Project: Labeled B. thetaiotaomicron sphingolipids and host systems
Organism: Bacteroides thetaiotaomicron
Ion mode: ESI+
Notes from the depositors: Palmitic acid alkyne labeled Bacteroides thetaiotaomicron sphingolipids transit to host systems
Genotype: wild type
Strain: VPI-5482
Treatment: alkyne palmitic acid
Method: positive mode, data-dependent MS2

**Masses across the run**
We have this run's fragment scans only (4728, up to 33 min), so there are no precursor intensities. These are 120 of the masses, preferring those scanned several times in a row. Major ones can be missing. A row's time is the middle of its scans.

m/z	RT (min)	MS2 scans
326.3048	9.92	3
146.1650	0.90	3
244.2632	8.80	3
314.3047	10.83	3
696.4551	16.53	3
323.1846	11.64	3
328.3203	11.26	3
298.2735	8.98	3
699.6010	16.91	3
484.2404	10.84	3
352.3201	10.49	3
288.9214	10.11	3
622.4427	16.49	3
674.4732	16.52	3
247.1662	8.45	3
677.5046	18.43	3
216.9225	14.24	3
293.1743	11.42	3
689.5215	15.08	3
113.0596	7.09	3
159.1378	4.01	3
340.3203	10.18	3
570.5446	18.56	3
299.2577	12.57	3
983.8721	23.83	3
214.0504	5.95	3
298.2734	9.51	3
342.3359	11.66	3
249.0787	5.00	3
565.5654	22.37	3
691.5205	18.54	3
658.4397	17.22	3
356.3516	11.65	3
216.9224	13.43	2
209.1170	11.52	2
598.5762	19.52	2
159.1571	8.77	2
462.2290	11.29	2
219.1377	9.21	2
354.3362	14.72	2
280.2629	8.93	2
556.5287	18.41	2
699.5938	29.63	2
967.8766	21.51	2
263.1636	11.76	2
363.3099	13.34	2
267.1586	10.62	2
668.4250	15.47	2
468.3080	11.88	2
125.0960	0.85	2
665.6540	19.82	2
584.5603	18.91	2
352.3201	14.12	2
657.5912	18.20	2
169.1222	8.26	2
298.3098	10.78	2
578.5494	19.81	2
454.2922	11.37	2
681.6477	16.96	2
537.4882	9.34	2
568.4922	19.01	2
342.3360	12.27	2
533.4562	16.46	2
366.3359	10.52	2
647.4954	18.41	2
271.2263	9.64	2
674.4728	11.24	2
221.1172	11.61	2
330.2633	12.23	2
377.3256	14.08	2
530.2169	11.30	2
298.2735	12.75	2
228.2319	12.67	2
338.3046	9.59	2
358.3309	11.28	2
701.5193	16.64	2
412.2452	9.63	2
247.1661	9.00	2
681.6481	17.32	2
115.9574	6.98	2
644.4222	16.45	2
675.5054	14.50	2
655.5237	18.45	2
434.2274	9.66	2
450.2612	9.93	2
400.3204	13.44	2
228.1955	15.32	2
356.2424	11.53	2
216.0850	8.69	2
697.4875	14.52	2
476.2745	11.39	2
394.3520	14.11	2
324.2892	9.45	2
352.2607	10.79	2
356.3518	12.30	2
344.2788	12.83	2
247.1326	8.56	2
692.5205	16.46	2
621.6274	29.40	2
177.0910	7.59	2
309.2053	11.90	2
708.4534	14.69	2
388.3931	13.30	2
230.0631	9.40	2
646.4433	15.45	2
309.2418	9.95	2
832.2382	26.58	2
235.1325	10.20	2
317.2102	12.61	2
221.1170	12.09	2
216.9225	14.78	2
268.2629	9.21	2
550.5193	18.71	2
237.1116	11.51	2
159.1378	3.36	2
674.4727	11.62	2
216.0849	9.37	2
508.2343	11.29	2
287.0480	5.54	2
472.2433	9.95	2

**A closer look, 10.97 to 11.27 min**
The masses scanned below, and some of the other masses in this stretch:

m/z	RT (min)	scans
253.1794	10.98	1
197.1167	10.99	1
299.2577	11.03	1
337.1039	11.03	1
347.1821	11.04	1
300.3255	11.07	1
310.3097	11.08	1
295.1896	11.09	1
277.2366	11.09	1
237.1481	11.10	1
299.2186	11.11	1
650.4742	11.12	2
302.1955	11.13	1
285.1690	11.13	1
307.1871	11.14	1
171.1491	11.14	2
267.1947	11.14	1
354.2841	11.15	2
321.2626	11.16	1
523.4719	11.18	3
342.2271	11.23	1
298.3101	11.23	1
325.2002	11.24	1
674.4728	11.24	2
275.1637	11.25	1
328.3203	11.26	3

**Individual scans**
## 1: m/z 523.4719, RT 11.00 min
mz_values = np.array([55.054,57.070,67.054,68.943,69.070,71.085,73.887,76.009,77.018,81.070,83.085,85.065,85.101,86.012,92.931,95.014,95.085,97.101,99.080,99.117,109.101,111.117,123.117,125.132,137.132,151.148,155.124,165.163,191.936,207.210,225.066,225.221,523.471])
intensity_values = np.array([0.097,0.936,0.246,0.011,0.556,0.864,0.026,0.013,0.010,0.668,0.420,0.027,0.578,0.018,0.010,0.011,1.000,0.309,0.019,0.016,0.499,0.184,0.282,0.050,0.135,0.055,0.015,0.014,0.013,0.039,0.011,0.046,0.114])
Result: Ion formula C33H63O4+; adduct and structure open. Class: Glycerolipids.
Annotated peaks: 55.054 = C4H7+; 57.070 = C4H9+; 67.054 = C5H7+; 69.070 = C5H9+; 71.085 = C5H11+; 81.070 = C6H9+; 83.085 = C6H11+; 85.101 = C6H13+; 95.085 = C7H11+; 97.101 = C7H13+; 109.101 = C8H13+; 111.117 = C8H15+; 123.117 = C9H15+; 125.132 = C9H17+; 137.132 = C10H17+; 151.148 = C11H19+; 225.221 = C15H29O+; 523.471 = C33H63O4+ precursor

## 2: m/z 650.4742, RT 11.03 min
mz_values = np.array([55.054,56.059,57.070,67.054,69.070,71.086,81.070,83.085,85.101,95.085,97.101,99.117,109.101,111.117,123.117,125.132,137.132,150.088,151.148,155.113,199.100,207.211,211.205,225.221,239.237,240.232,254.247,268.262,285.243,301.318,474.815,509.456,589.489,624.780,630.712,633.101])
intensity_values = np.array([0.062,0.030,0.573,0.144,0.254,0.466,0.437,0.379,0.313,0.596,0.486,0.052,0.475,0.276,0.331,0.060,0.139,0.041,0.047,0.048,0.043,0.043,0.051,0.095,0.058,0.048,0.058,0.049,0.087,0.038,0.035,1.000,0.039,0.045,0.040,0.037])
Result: phosphatidylethanolamine; PE 29:0; C34H68NO8P; [M+H]+.
Annotated peaks: 55.054 = C4H7+; 57.070 = C4H9+; 67.054 = C5H7+; 69.070 = C5H9+; 71.086 = C5H11+; 81.070 = C6H9+; 83.085 = C6H11+; 85.101 = C6H13+; 95.085 = C7H11+; 97.101 = C7H13+; 99.117 = C7H15+; 109.101 = C8H13+; 111.117 = C8H15+; 123.117 = C9H15+; 125.132 = C9H17+; 137.132 = C10H17+; 151.148 = C11H19+; 207.211 = C15H27+; 211.205 = C14H27O+; 225.221 = C15H29O+; 239.237 = C16H31O+; 240.232 = C15H30NO+; 254.247 = C16H32NO+; 285.243 = C17H33O3+; 509.456 = C32H61O4+

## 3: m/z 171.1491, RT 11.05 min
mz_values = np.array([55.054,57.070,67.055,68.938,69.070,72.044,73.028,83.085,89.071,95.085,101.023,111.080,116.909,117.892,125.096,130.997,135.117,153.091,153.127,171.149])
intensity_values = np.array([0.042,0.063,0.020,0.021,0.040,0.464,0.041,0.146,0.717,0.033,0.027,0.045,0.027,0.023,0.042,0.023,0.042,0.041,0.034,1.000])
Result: C9H19N2O+; most likely C9H18N2O as [M+H]+. No structure assigned.
Annotated peaks: 55.054 = C4H7+; 57.070 = C4H9+; 69.070 = C5H9+; 72.044 = C3H6NO+ (C6H13N lost); 83.085 = C6H11+ (C3H8N2O lost); 89.071 = C3H9N2O+ (C6H10 lost); 95.085 = C7H11+ (C2H8N2O lost); 111.080 = C7H11O+ (C2H8N2 lost); 125.096 = C8H13O+ (CH6N2 lost); 171.149 = C9H19N2O+ precursor
Structure candidates for C9H18N2O [M+H]+, most likely first: 24% 3-Cyclohexyl-1,1-dimethylurea, CN(C)C(=O)NC1CCCCC1; 76% other

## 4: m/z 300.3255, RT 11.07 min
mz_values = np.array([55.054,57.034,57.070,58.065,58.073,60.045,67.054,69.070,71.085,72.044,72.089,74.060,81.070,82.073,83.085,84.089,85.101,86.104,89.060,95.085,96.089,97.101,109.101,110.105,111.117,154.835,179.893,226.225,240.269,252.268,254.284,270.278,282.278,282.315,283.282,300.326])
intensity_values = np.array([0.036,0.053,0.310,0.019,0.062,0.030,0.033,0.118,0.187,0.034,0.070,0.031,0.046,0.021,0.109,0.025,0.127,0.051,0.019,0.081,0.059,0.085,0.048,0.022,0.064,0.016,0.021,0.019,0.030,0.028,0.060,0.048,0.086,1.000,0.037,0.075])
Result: A weak lead: SPB 19:0;O, C19H41NO, [M+H]+.
Annotated peaks: 57.034 = C3H5O+; 57.070 = C4H9+; 69.070 = C5H9+; 71.085 = C5H11+; 81.070 = C6H9+; 83.085 = C6H11+; 85.101 = C6H13+; 95.085 = C7H11+; 97.101 = C7H13+; 109.101 = C8H13+; 111.117 = C8H15+; 254.284 = C17H36N+ (C2H6O lost); 270.278 = C17H36NO+ (C2H6 lost); 282.315 = C19H40N+ (H2O lost); 300.326 = C19H42NO+ precursor

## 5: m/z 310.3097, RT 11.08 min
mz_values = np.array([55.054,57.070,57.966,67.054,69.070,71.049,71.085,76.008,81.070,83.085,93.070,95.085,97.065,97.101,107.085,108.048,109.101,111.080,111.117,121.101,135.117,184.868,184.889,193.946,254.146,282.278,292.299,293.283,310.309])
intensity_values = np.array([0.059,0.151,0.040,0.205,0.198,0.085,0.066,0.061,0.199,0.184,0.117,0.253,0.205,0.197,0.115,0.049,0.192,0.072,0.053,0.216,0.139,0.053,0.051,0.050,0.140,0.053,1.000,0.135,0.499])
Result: Ion formula C20H40NO+; adduct and structure open.
Annotated peaks: 55.054 = C4H7+; 57.070 = C4H9+; 67.054 = C5H7+; 69.070 = C5H9+; 71.049 = C4H7O+; 71.085 = C5H11+; 81.070 = C6H9+; 83.085 = C6H11+; 93.070 = C7H9+; 95.085 = C7H11+; 97.065 = C6H9O+; 97.101 = C7H13+; 107.085 = C8H11+; 109.101 = C8H13+; 111.080 = C7H11O+; 111.117 = C8H15+; 121.101 = C9H13+; 135.117 = C10H15+; 292.299 = C20H38N+ (H2O lost); 293.283 = C20H37O+ (NH3 lost); 310.309 = C20H40NO+ precursor

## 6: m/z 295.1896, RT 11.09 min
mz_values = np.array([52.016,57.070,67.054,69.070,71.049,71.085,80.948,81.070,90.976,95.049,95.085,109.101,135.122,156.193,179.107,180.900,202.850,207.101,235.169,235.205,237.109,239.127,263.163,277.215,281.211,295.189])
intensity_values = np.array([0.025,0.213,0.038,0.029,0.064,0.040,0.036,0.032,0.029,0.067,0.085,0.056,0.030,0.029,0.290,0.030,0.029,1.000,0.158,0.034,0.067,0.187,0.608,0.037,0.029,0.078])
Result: C17H27O4+; most likely C17H26O4 as [M+H]+. No structure assigned.
Annotated peaks: 57.070 = C4H9+; 71.049 = C4H7O+; 71.085 = C5H11+; 95.049 = C6H7O+; 95.085 = C7H11+; 109.101 = C8H13+; 179.107 = C11H15O2+; 207.101 = C12H15O3+ (C5H12O lost); 235.169 = C15H23O2+ (C2H4O2 lost); 239.127 = C13H19O4+ (C4H8 lost); 263.163 = C16H23O3+ (CH4O lost); 295.189 = C17H27O4+ precursor

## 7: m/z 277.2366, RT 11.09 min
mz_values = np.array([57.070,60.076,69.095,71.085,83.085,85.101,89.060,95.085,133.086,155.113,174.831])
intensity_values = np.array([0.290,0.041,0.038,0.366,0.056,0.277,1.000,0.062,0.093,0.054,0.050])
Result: [M+H]+ of C15H32O4; best candidate, uncertain: 2-[2-(2-nonoxyethoxy)ethoxy]ethanol, CCCCCCCCCOCCOCCOCCO. Class: Organooxygen compounds.
Annotated peaks: 57.070 = C4H9+; 71.085 = C5H11+; 83.085 = C6H11+; 85.101 = C6H13+; 95.085 = C7H11+
Structure candidates for C15H32O4 [M+H]+, most likely first: 61% 2-[2-(2-nonoxyethoxy)ethoxy]ethanol, CCCCCCCCCOCCOCCOCCO; 39% other

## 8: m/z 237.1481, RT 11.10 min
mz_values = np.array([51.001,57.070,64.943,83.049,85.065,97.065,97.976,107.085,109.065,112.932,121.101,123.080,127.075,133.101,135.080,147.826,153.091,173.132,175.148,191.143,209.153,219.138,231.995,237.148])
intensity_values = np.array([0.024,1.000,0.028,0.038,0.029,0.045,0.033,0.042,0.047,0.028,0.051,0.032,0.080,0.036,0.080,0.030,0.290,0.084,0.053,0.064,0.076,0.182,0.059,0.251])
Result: Ion formula C14H21O3+; adduct and structure open.
Annotated peaks: 57.070 = C4H9+; 97.065 = C6H9O+; 107.085 = C8H11+; 109.065 = C7H9O+; 121.101 = C9H13+; 127.075 = C7H11O2+; 135.080 = C9H11O+; 153.091 = C9H13O2+ (C5H8O lost); 173.132 = C13H17+ (CH2O2 + H2O lost); 175.148 = C13H19+ (CH2O3 lost); 191.143 = C13H19O+ (CH2O2 lost); 209.153 = C13H21O2+ (CO lost); 219.138 = C14H19O2+ (H2O lost); 237.148 = C14H21O3+ precursor

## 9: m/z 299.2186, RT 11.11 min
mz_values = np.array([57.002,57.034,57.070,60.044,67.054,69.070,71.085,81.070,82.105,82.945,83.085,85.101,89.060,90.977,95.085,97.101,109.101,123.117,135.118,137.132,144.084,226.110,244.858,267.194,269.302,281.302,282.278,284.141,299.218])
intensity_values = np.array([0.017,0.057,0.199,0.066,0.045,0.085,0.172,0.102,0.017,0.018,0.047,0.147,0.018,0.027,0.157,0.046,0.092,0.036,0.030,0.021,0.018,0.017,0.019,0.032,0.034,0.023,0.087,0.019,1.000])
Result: Elutes with scan 7, and together they fit one molecule, C15H32O4, as [M+H]+ there and [M+Na]+ here. [M+Na]+ of C15H32O4; best candidate, uncertain: 2-[2-(2-nonoxyethoxy)ethoxy]ethanol, CCCCCCCCCOCCOCCOCCO. Class: Organooxygen compounds. This ion alone may not settle the call.
Annotated peaks: 57.034 = C3H5O+; 57.070 = C4H9+; 67.054 = C5H7+; 69.070 = C5H9+; 71.085 = C5H11+; 81.070 = C6H9+; 83.085 = C6H11+; 85.101 = C6H13+; 95.085 = C7H11+; 97.101 = C7H13+; 109.101 = C8H13+; 123.117 = C9H15+; 135.118 = C10H15+; 137.132 = C10H17+; 299.218 = C15H32NaO4+ precursor

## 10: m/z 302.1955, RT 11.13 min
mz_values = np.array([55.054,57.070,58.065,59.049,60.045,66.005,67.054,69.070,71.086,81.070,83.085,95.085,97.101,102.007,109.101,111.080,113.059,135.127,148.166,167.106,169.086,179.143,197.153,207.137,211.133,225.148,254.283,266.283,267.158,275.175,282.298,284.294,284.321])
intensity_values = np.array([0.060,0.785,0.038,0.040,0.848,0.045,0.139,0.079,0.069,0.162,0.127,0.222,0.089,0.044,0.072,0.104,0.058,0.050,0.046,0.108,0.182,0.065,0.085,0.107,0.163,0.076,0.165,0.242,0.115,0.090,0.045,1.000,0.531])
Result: Best ion formula, uncertain: C15H28NO5+. This ion alone may not settle the call.
Annotated peaks: 55.054 = C4H7+; 57.070 = C4H9+; 59.049 = C3H7O+; 67.054 = C5H7+; 69.070 = C5H9+; 71.086 = C5H11+; 81.070 = C6H9+; 83.085 = C6H11+; 95.085 = C7H11+; 97.101 = C7H13+; 109.101 = C8H13+; 111.080 = C7H11O+; 113.059 = C6H9O2+; 167.106 = C10H15O2+; 169.086 = C9H13O3+; 179.143 = C12H19O+; 197.153 = C12H21O2+; 207.137 = C13H19O2+; 211.133 = C12H19O3+ (C3H9NO2 lost); 225.148 = C13H21O3+ (C2H7NO2 lost); 267.158 = C15H23O4+ (H2O + NH3 lost)

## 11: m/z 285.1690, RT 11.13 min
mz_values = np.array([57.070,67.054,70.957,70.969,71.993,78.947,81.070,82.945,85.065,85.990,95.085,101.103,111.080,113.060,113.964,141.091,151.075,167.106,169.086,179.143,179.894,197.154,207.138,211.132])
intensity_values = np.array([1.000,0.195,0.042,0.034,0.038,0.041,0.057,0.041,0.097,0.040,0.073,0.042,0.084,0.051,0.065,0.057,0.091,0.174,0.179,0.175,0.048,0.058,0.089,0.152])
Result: C15H25O5+; most likely C15H24O5 as [M+H]+. No structure assigned.
Annotated peaks: 57.070 = C4H9+; 67.054 = C5H7+; 81.070 = C6H9+; 85.065 = C5H9O+; 95.085 = C7H11+; 111.080 = C7H11O+; 113.060 = C6H9O2+; 141.091 = C8H13O2+; 151.075 = C9H11O2+; 167.106 = C10H15O2+; 169.086 = C9H13O3+; 179.143 = C12H19O+; 197.154 = C12H21O2+ (C3H4O3 lost); 207.138 = C13H19O2+ (C2H6O3 lost); 211.132 = C12H19O3+ (C3H6O2 lost)

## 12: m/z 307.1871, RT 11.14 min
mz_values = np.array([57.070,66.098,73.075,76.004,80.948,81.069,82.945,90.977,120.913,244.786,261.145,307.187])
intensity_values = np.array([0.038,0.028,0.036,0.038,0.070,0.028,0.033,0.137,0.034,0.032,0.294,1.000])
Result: Mass differences fit C2H6O to 261.145. Small ions: 57.070 C4H9+.

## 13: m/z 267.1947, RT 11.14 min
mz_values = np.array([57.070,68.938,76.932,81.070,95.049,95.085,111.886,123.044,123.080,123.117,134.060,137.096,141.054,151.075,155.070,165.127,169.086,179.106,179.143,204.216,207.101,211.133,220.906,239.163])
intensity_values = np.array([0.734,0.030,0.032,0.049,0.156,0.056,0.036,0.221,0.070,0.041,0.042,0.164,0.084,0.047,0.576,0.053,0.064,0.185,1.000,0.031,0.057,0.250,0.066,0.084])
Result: Mass differences fit C4H8 to 211.133. Small ions: 169.086 C9H13O3+, 165.127 C11H17O+, 155.070 C8H11O3+, 141.054 C7H9O3+, 137.096 C9H13O+, 123.080 C8H11O+, 123.044 C7H7O2+, 95.085 C7H11+, 95.049 C6H7O+, 57.070 C4H9+. Candidate ion formulas, none certain: C16H27O3+, score 0.43.

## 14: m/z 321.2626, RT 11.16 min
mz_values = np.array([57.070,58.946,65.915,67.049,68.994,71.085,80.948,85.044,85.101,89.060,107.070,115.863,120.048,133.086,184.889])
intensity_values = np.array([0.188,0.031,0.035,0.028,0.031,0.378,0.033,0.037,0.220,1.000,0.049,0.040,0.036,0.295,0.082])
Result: C17H37O5+; most likely C17H36O5 as [M+H]+. No structure assigned. Class: Organooxygen compounds.
Annotated peaks: 57.070 = C4H9+; 71.085 = C5H11+; 85.101 = C6H13+; 107.070 = C4H11O3+

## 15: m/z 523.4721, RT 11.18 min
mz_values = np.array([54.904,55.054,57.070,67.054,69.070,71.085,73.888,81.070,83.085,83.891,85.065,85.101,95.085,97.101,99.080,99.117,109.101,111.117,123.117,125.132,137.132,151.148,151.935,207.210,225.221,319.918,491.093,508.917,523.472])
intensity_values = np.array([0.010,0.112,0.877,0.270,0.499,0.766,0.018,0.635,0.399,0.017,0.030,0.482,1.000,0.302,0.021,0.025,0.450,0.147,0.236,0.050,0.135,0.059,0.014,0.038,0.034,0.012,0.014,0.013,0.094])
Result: Ion formula C33H63O4+; adduct and structure open. Class: Glycerolipids.
Annotated peaks: 55.054 = C4H7+; 57.070 = C4H9+; 67.054 = C5H7+; 69.070 = C5H9+; 71.085 = C5H11+; 81.070 = C6H9+; 83.085 = C6H11+; 85.101 = C6H13+; 95.085 = C7H11+; 97.101 = C7H13+; 109.101 = C8H13+; 111.117 = C8H15+; 123.117 = C9H15+; 125.132 = C9H17+; 137.132 = C10H17+; 151.148 = C11H19+; 523.472 = C33H63O4+ precursor

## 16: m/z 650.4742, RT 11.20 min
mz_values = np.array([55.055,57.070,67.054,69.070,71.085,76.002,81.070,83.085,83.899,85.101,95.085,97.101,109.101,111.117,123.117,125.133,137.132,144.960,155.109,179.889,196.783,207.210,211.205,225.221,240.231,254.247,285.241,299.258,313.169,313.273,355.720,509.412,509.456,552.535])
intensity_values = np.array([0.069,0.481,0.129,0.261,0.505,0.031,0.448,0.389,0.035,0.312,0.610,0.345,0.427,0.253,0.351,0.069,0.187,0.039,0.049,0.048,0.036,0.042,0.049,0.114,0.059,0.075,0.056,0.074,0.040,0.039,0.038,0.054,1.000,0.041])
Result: Lipid: PE 29:0 (C34H68NO8P, [M+H]+).
Annotated peaks: 55.055 = C4H7+; 57.070 = C4H9+; 67.054 = C5H7+; 69.070 = C5H9+; 71.085 = C5H11+; 81.070 = C6H9+; 83.085 = C6H11+; 85.101 = C6H13+; 95.085 = C7H11+; 97.101 = C7H13+; 109.101 = C8H13+; 111.117 = C8H15+; 123.117 = C9H15+; 125.133 = C9H17+; 137.132 = C10H17+; 207.210 = C15H27+; 211.205 = C14H27O+; 225.221 = C15H29O+; 240.231 = C15H30NO+; 254.247 = C16H32NO+; 285.241 = C17H33O3+; 299.258 = C18H35O3+; 509.412 = C31H58O3P+; 509.456 = C32H61O4+

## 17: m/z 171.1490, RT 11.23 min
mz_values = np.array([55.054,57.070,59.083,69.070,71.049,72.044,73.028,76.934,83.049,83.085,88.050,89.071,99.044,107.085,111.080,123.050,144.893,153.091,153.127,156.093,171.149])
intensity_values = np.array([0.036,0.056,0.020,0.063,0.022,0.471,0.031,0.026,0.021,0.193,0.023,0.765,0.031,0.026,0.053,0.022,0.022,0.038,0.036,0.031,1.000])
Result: C9H19N2O+; most likely C9H18N2O as [M+H]+. No structure assigned.
Annotated peaks: 55.054 = C4H7+; 57.070 = C4H9+; 69.070 = C5H9+; 72.044 = C3H6NO+ (C6H13N lost); 83.085 = C6H11+ (C3H8N2O lost); 89.071 = C3H9N2O+ (C6H10 lost); 111.080 = C7H11O+ (C2H8N2 lost); 171.149 = C9H19N2O+ precursor
Structure candidates for C9H18N2O [M+H]+, most likely first: 35% 3-Cyclohexyl-1,1-dimethylurea, CN(C)C(=O)NC1CCCCC1; 65% other

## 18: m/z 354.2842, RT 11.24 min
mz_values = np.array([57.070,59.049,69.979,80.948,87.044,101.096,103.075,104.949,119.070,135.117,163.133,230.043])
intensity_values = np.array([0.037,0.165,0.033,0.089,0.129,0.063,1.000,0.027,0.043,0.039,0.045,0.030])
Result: C17H40NO6+; most likely C17H36O6 as [M+NH4]+. No structure assigned. Class: Organooxygen compounds.
Annotated peaks: 59.049 = C3H7O+; 87.044 = C4H7O2+; 101.096 = C6H13O+; 103.075 = C5H11O2+; 119.070 = C5H11O3+; 163.133 = C8H19O3+
Structure candidates for C17H36O6 [M+NH4]+, most likely first: 38% CCCCOCCOCCOCOCCOCCOCCCC; 62% other

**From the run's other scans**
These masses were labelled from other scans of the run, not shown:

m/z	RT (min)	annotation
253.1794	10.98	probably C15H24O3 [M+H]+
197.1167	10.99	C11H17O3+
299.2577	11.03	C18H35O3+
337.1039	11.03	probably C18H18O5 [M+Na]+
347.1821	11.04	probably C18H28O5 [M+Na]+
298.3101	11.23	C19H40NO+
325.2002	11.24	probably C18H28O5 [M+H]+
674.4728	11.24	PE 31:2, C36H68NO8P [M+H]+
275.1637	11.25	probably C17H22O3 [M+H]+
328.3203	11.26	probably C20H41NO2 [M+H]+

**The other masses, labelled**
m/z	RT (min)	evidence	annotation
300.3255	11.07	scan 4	tentatively SPB 19:0;O, C19H41NO [M+H]+
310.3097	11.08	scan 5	C20H40NO+
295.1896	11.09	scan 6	probably C17H26O4 [M+H]+
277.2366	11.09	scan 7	tentatively 2-[2-(2-nonoxyethoxy)ethoxy]ethanol, C15H32O4 [M+H]+, usually a lab contaminant
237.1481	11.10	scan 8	C14H21O3+
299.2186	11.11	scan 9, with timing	probably [M+Na]+ of the molecule that gives 277.2366 (tentatively 2-[2-(2-nonoxyethoxy)ethoxy]ethanol), usually a lab contaminant
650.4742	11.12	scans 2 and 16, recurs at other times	PE 29:0, C34H68NO8P [M+H]+ (perhaps background, or a peak's tail)
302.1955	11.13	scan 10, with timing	probably [M+NH4]+ of the molecule that gives 285.1690 (C15H24O5)
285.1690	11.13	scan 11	probably C15H24O5 [M+H]+
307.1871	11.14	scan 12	unassigned
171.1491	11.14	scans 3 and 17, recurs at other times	probably C9H18N2O [M+H]+ (perhaps background, or a peak's tail)
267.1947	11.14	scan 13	unassigned
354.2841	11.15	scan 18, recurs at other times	probably C17H36O6 [M+NH4]+ (perhaps background, or a peak's tail)
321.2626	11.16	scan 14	probably C17H36O5 [M+H]+
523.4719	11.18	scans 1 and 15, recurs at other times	C33H63O4+ (perhaps background, or a peak's tail)
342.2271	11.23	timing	probably [M+NH4]+ of the molecule that gives 325.2002 (C18H28O5)

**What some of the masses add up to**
- At 11.09 min, 2 masses probably come from one molecule, tentatively 2-[2-(2-nonoxyethoxy)ethoxy]ethanol (C15H32O4), usually a lab contaminant: 277.2366 [M+H]+ and 299.2186 [M+Na]+.
- At 11.13 min, 2 masses probably come from one molecule, C15H24O5: 285.1690 [M+H]+ and 302.1955 [M+NH4]+.
- At 11.24 min, 2 masses probably come from one molecule, C18H28O5: 325.2002 [M+H]+ and 342.2271 [M+NH4]+.